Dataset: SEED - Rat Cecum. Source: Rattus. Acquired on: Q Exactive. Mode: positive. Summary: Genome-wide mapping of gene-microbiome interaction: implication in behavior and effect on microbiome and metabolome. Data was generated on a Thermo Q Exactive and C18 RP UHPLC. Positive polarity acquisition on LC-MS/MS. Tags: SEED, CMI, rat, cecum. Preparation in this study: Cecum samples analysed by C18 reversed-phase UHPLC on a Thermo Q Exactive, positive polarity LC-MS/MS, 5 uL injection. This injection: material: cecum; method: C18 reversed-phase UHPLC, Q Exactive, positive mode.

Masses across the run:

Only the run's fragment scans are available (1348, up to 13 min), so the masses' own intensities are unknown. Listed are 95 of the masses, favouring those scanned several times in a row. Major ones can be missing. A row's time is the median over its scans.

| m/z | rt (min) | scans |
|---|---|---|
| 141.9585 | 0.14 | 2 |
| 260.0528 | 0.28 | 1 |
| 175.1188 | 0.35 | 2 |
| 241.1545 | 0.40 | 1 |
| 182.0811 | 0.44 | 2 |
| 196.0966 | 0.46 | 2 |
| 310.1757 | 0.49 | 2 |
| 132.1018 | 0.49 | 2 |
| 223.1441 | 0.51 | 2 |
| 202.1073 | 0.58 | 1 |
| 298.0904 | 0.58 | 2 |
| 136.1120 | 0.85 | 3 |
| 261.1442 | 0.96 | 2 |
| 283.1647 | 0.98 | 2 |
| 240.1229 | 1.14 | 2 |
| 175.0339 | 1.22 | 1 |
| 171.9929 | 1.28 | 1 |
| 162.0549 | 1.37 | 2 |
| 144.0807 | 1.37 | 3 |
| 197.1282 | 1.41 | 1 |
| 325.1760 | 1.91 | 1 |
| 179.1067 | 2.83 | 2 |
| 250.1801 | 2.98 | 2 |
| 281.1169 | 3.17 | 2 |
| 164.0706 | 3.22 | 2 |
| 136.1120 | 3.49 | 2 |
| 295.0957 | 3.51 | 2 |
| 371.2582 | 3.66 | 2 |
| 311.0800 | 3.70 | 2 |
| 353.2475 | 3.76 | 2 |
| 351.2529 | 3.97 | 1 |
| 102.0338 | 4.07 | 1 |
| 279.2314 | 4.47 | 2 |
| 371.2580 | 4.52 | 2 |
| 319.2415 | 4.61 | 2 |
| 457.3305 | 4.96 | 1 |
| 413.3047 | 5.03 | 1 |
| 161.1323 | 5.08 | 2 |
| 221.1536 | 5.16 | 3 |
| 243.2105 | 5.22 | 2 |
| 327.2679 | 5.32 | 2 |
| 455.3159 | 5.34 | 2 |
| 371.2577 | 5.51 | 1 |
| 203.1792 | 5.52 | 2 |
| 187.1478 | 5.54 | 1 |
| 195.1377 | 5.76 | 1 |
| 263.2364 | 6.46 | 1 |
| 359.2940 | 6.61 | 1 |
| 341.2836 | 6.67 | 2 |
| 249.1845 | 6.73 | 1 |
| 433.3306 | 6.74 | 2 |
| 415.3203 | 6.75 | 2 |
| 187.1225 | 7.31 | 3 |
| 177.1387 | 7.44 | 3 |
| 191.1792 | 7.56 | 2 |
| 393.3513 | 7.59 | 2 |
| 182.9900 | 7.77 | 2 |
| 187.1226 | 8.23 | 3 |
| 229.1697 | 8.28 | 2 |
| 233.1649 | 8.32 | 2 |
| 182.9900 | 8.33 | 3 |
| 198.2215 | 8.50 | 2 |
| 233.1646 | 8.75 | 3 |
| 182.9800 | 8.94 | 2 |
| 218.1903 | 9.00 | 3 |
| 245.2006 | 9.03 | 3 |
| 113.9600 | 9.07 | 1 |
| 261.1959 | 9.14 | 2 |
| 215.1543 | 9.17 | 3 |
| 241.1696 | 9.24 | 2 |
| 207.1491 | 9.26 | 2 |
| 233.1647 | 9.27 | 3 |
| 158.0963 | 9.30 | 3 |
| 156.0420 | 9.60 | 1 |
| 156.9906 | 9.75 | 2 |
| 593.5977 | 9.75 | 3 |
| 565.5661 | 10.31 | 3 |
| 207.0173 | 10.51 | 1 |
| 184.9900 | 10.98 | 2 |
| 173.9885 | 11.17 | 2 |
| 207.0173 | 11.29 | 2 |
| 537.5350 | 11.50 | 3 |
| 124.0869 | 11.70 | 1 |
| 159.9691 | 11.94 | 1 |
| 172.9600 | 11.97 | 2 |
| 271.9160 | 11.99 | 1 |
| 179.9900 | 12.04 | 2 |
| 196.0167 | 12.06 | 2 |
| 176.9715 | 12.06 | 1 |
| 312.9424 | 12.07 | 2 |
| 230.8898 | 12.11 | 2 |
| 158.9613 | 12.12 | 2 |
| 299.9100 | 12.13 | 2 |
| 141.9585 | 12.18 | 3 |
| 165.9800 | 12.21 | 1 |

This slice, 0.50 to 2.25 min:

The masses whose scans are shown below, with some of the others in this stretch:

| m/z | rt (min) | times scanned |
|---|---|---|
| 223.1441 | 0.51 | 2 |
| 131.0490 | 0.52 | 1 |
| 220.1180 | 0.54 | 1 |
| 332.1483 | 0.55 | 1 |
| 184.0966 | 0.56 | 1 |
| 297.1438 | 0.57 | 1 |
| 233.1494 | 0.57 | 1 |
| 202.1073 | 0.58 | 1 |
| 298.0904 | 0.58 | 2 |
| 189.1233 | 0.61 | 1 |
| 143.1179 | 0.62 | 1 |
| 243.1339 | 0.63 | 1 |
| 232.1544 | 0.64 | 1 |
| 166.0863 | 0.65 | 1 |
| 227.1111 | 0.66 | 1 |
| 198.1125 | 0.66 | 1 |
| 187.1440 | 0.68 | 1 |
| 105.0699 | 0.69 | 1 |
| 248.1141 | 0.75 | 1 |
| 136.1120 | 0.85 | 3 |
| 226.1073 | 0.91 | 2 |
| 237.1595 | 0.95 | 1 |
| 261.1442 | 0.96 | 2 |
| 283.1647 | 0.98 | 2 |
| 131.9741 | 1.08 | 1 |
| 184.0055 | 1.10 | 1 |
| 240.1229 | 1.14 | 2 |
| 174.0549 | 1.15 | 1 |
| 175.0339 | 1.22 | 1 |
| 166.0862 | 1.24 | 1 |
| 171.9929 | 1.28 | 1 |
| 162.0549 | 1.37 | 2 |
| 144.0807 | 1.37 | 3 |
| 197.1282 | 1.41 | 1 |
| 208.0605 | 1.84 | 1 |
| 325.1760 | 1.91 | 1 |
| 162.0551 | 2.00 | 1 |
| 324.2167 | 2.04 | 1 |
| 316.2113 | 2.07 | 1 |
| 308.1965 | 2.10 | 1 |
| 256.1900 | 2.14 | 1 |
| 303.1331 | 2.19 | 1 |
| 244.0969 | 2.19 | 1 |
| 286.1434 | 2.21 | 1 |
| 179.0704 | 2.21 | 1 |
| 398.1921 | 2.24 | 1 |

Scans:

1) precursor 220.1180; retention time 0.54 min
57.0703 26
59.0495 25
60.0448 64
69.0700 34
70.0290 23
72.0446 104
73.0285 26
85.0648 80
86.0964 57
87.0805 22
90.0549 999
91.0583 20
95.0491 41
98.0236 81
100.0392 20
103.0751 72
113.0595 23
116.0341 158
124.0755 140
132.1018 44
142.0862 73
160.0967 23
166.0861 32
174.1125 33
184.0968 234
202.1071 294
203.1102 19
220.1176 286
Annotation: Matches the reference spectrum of pantothenic acid. Formula C9H17NO5, ion [M+H]+, structure CC(C)(CO)C(O)C(=O)NCCC(=O)O. Belongs to Organooxygen compounds.
Assigned peaks: 57.0703: C4H9+; 59.0495: C3H7O+; 69.0700: C5H9+; 70.0290: C3H4NO+; 72.0446: C3H6NO+; 73.0285: C3H5O2+; 85.0648: C5H9O+; 86.0964: C5H12N+; 87.0805: C5H11O+; 90.0549: C3H8NO2+; 95.0491: C6H7O+; 98.0236: C4H4NO2+; 100.0392: C4H6NO2+; 103.0751: C5H11O2+ (piece *C(O)C(C)(C)CO); 113.0595: C6H9O2+; 116.0341: C4H6NO3+ (piece *C(=O)NCCC(=O)O); 124.0755: C7H10NO+; 142.0862: C7H12NO2+ (loss of C2H6O3); 160.0967: C7H14NO3+ (piece *CNC(=O)C(O)C(C)(C)CO); 166.0861: C9H12NO2+ (loss of 3 H2O); 174.1125: C8H16NO3+ (loss of CH2O2); 184.0968: C9H14NO3+ (loss of 2 H2O); 202.1071: C9H16NO4+ (loss of H2O); 220.1176: precursor

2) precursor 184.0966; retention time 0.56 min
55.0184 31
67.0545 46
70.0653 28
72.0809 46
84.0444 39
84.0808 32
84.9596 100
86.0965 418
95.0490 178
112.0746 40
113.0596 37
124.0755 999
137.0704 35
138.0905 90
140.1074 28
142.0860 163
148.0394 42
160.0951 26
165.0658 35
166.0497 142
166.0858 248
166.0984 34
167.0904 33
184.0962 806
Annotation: Appears at about the same time as scan 1, and together they fit one molecule, C9H17NO5, as [M+H]+ there and [M+H-2H2O]+ here. So this ion is probably C9H14NO3+.
Assigned peaks: 67.0545: C5H7+; 72.0809: C4H10N+; 86.0965: C5H12N+ (loss of C4H2O3); 95.0490: C6H7O+ (loss of C3H7NO2); 124.0755: C7H10NO+ (loss of C2H4O2); 138.0905: C8H12NO+ (loss of CH2O2); 142.0860: C7H12NO2+ (loss of C2H2O); 166.0858: C9H12NO2+ (loss of H2O); 184.0962: precursor

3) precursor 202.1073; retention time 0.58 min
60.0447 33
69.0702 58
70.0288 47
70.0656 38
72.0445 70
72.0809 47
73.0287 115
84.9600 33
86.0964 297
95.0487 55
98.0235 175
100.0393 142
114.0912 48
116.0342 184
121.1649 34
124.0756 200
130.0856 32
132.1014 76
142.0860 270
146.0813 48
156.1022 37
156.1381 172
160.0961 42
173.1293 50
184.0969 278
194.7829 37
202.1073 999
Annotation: Comes out with scan 1, and together they fit one molecule, C9H17NO5, as [M+H]+ there and [M+H-H2O]+ here. So this ion is probably C9H16NO4+.
Assigned peaks: 60.0447: C2H6NO+; 69.0702: C5H9+; 70.0288: C3H4NO+; 70.0656: C4H8N+; 72.0445: C3H6NO+; 72.0809: C4H10N+; 73.0287: C3H5O2+; 86.0964: C5H12N+; 95.0487: C6H7O+; 98.0235: C4H4NO2+; 100.0393: C4H6NO2+; 114.0912: C6H12NO+ (loss of C3H4O3); 116.0342: C4H6NO3+ (loss of C5H10O); 124.0756: C7H10NO+ (loss of C2H6O3); 130.0856: C6H12NO2+ (loss of C3H4O2); 132.1014: C6H14NO2+ (loss of C3H2O2); 142.0860: C7H12NO2+ (loss of C2H4O2); 146.0813: C6H12NO3+ (loss of C3H4O); 156.1022: C8H14NO2+ (loss of CH2O2); 160.0961: C7H14NO3+ (loss of C2H2O); 184.0969: C9H14NO3+ (loss of H2O); 202.1073: precursor

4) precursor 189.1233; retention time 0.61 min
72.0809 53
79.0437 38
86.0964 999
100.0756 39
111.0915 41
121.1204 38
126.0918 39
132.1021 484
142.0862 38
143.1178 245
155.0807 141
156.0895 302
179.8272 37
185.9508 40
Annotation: Likely formula C8H16N2O3 ([M+H]+, ion C8H17N2O3+). (p = 0.96). Likely class: Carboxylic acids and derivatives.
Ranked candidates for C8H16N2O3 [M+H]+: Gly-Ile, CCC(C)C(NC(=O)CN)C(=O)O: 15%; Gly-Leu, CC(C)CC(NC(=O)CN)C(=O)O: 12%; other: 73%
Assigned peaks: 72.0809: C4H10N+; 86.0964: C5H12N+; 111.0915: C6H11N2+ (loss of C2H6O3); 132.1021: C6H14NO2+ (loss of C2H3NO); 143.1178: C7H15N2O+ (loss of CH2O2); 155.0807: C7H11N2O2+

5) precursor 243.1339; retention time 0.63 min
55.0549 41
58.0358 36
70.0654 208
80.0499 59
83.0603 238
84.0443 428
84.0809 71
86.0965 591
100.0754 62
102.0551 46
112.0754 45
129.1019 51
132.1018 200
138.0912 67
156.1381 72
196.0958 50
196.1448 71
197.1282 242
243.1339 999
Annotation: Ion formula C11H19N2O4+; adduct and structure open. (p = 1.00). Likely class: Carboxylic acids and derivatives.
Assigned peaks: 55.0549: C4H7+; 70.0654: C4H8N+; 80.0499: C5H6N+; 83.0603: C4H7N2+; 84.0443: C4H6NO+; 84.0809: C5H10N+; 86.0965: C5H12N+; 100.0754: C5H10NO+; 102.0551: C4H8NO2+; 112.0754: C6H10NO+; 129.1019: C6H13N2O+; 132.1018: C6H14NO2+; 138.0912: C8H12NO+; 156.1381: C9H18NO+ (loss of C2HNO3); 196.0958: C10H14NO3+ (loss of CH5NO); 197.1282: C10H17N2O2+ (loss of CH2O2); 243.1339: precursor

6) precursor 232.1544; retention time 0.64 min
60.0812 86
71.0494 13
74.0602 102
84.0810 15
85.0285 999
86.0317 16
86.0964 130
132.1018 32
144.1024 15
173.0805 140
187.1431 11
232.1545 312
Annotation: [M]+ of CAR 4:0, C11H22NO4; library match, given at the level the spectrum supports. Belongs to acylcarnitine.
Assigned peaks: 60.0812: C3H10N+; 71.0494: C4H7O+; 85.0285: C4H5O2+; 144.1024: C7H14NO2+ (loss of C4H8O2); 173.0805: C8H13O4+ (loss of C3H9N); 232.1545: precursor

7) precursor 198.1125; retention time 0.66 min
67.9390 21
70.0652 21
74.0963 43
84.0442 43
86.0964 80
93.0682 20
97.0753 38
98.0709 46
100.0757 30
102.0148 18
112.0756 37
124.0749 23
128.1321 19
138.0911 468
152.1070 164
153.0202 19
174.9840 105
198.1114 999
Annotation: Ion formula C10H16NO3+; adduct and structure open. (p = 1.00).
Assigned peaks: 70.0652: C4H8N+; 74.0963: C4H12N+; 84.0442: C4H6NO+; 86.0964: C5H12N+; 100.0757: C5H10NO+ (loss of C5H6O2); 112.0756: C6H10NO+ (loss of C4H6O2); 124.0749: C7H10NO+ (loss of C3H6O2); 138.0911: C8H12NO+ (loss of C2H4O2); 152.1070: C9H14NO+ (loss of CH2O2); 198.1114: precursor

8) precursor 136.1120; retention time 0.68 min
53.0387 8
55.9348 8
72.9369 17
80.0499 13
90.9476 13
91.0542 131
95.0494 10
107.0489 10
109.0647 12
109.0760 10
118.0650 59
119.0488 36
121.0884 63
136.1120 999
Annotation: Ion formula C9H14N+; adduct and structure open. (p = 1.00).
Assigned peaks: 53.0387: C4H5+ (loss of C5H9N); 80.0499: C5H6N+ (loss of C4H8); 91.0542: C7H7+ (loss of C2H7N); 121.0884: C8H11N+•; 136.1120: precursor

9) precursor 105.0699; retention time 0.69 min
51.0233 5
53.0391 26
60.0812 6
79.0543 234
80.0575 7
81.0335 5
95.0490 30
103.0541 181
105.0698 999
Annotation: Ion formula C8H9+; adduct and structure open. (p = 1.00).
Assigned peaks: 53.0391: C4H5+ (loss of C4H4); 79.0543: C6H7+ (loss of C2H2); 105.0698: precursor

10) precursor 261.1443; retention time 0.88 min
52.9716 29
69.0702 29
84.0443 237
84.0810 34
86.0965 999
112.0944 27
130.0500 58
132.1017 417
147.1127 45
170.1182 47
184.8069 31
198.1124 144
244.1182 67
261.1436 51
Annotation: C11H20N2O5, seen as [M+H]+. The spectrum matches gamma-Glutamylleucine, CC(C)CC(NC(=O)CCC(N)C(=O)O)C(=O)O (MSI level 2). No standard was run, so an isomer is possible.
Assigned peaks: 84.0443: C4H6NO+; 86.0965: C5H12N+; 130.0500: C5H8NO3+; 132.1017: C6H14NO2+; 170.1182: C9H16NO2+ (loss of C2H5NO3); 198.1124: C10H16NO3+ (loss of CH5NO2); 244.1182: C11H18NO5+ (loss of NH3); 261.1436: precursor

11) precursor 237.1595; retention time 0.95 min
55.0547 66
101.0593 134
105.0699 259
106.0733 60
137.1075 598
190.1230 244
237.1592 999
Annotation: Best ion formula, uncertain: C13H21N2O2+. (p = 0.52).
Assigned peaks: 55.0547: C4H7+; 101.0593: C5H9O2+; 105.0699: C8H9+; 137.1075: C8H13N2+; 190.1230: C12H16NO+ (loss of CH5NO); 237.1592: precursor

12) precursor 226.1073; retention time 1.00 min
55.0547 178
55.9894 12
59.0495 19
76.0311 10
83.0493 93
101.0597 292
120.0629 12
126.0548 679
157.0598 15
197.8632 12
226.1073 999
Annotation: Best ion formula, uncertain: C11H16NO4+. (p = 0.63).
Assigned peaks: 55.0547: C4H7+; 83.0493: C5H7O+; 101.0597: C5H9O2+; 126.0548: C6H8NO2+; 226.1073: precursor

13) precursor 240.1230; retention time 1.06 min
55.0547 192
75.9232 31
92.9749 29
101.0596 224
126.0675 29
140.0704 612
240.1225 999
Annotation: Ion formula C12H18NO4+; adduct and structure open. (p = 0.99).
Ranked candidates for C12H17NO4 [M+H]+: CCc1c(O)c(=O)ccn1CCCCC(=O)O (in silico): 17%; other: 83%
Assigned peaks: 55.0547: C4H7+; 101.0596: C5H9O2+; 140.0704: C7H10NO2+; 240.1225: precursor

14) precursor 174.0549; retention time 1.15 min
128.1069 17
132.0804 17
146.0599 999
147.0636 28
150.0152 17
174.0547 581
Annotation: Likely formula C10H7NO2 ([M+H]+, ion C10H8NO2+). (p = 0.98).
Ranked candidates for C10H7NO2 [M+H]+: 2-quinolinecarboxylic acid, O=C(O)c1ccc2ccccc2n1: 38%; N-Phenylmaleimide, O=C1C=CC(=O)N1c1ccccc1: 5%; other: 57%
Assigned peaks: 146.0599: C9H8NO+ (loss of CO); 174.0547: precursor

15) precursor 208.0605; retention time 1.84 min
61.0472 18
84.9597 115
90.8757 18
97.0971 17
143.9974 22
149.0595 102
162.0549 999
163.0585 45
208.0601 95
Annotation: Likely formula C10H9NO4 ([M+H]+, ion C10H10NO4+). (p = 0.92).
Assigned peaks: 149.0595: C9H9O2+ (loss of CHNO2); 162.0549: C9H8NO2+ (loss of CH2O2); 208.0601: precursor

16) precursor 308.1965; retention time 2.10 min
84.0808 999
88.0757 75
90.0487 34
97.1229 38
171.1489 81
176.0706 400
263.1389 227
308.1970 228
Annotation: Ion formula C16H26N3O3+; adduct and structure open. (p = 0.98).
Assigned peaks: 84.0808: C5H10N+; 88.0757: C4H10NO+; 171.1489: C9H19N2O+; 176.0706: C10H10NO2+; 263.1389: C14H19N2O3+ (loss of C2H7N); 308.1970: precursor

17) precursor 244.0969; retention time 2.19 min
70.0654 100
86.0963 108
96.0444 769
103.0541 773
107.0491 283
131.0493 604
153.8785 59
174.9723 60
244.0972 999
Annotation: Ion formula C14H14NO3+; adduct and structure open. (p = 0.94).
Assigned peaks: 70.0654: C4H8N+; 96.0444: C5H6NO+; 103.0541: C8H7+; 107.0491: C7H7O+; 131.0493: C9H7O+; 244.0972: precursor

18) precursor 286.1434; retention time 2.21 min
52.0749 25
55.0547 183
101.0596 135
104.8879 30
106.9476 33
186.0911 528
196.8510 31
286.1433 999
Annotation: Ion formula C17H20NO3+; adduct and structure open. (p = 1.00).
Assigned peaks: 55.0547: C4H7+; 101.0596: C5H9O2+; 186.0911: C12H12NO+; 286.1433: precursor

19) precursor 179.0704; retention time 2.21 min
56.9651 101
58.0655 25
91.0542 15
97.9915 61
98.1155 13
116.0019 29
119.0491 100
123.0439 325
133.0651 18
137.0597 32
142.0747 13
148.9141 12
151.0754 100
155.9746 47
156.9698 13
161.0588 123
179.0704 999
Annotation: Likely formula C10H10O3 ([M+H]+, ion C10H11O3+). (p = 0.92).
Ranked candidates for C10H10O3 [M+H]+: 5,6-dihydroxy-2-methyl-2,3-dihydroinden-1-one, CC1Cc2cc(O)c(O)cc2C1=O: 17%; 3-(3,4-dihydroxyphenyl)-2-methylprop-2-enal, CC(C=O)=Cc1ccc(O)c(O)c1: 4%; 6,7-dihydroxy-3,4-dihydro-2H-naphthalen-1-one, O=C1CCCc2cc(O)c(O)cc21: 3%; other: 76%
Assigned peaks: 91.0542: C7H7+ (loss of C3H4O3); 119.0491: C8H7O+ (loss of C2H4O2); 123.0439: C7H7O2+ (loss of C3H4O); 133.0651: C9H9O+ (loss of CH2O2); 137.0597: C8H9O2+ (loss of C2H2O); 151.0754: C9H11O2+ (loss of CO); 161.0588: C10H9O2+ (loss of H2O); 179.0704: precursor

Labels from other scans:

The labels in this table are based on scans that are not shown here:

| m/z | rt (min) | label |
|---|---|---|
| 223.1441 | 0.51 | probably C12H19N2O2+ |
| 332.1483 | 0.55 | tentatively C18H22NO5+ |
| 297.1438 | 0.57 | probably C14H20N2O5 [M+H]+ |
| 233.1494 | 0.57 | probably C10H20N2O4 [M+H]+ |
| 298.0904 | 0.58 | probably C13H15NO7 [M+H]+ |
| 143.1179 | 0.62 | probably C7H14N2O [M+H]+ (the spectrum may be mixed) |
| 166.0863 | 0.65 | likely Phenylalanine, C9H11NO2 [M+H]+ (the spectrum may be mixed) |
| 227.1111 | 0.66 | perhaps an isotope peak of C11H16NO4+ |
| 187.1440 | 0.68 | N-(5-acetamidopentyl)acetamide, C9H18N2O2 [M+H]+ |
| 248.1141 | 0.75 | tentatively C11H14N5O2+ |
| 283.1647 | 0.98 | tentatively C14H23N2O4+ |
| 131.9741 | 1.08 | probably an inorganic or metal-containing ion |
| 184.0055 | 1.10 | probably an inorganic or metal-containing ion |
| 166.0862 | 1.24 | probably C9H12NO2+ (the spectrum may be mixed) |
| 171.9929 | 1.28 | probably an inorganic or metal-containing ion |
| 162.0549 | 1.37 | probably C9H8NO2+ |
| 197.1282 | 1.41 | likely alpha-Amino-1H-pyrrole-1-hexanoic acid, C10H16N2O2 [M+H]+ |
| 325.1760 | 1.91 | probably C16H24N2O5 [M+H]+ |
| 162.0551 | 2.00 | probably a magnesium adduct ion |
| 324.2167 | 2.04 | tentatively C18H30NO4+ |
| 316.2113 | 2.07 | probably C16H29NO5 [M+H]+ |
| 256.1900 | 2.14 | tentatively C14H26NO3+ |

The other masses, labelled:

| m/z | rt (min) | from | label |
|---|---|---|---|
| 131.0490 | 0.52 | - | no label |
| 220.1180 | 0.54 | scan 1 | putatively pantothenic acid, C9H17NO5 [M+H]+ |
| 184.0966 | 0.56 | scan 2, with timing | probably [M+H-2H2O]+ of the molecule that gives 220.1180 (putatively pantothenic acid) |
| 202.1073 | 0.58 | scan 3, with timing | probably [M+H-H2O]+ of the molecule that gives 220.1180 (putatively pantothenic acid) |
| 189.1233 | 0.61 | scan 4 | probably C8H16N2O3 [M+H]+ |
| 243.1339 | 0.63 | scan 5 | C11H19N2O4+ |
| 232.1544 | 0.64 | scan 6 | putatively CAR 4:0, C11H22NO4 [M]+ |
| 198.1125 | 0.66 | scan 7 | C10H16NO3+ |
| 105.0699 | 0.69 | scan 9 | C8H9+ |
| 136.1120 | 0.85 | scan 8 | C9H14N+ |
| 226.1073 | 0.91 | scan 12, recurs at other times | tentatively C11H16NO4+ (perhaps background, or a peak's tail) |
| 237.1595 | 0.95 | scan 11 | tentatively C13H21N2O2+ |
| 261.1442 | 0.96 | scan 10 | putatively gamma-Glutamylleucine or an isomer, C11H20N2O5 [M+H]+ |
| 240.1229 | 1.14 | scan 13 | C12H18NO4+ |
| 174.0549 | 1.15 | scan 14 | probably C10H7NO2 [M+H]+ |
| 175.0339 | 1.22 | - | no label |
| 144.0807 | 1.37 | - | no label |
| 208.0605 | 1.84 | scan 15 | probably C10H9NO4 [M+H]+ |
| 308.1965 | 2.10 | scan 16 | C16H26N3O3+ |
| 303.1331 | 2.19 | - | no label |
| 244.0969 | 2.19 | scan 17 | C14H14NO3+ |
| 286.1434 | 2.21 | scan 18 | C17H20NO3+ |
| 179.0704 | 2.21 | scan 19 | probably C10H10O3 [M+H]+ |
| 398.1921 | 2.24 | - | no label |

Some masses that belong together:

- At 0.54 min, 3 masses probably come from one molecule, putatively pantothenic acid (C9H17NO5): 220.1180 [M+H]+, 202.1073 [M+H-H2O]+ and 184.0966 [M+H-2H2O]+.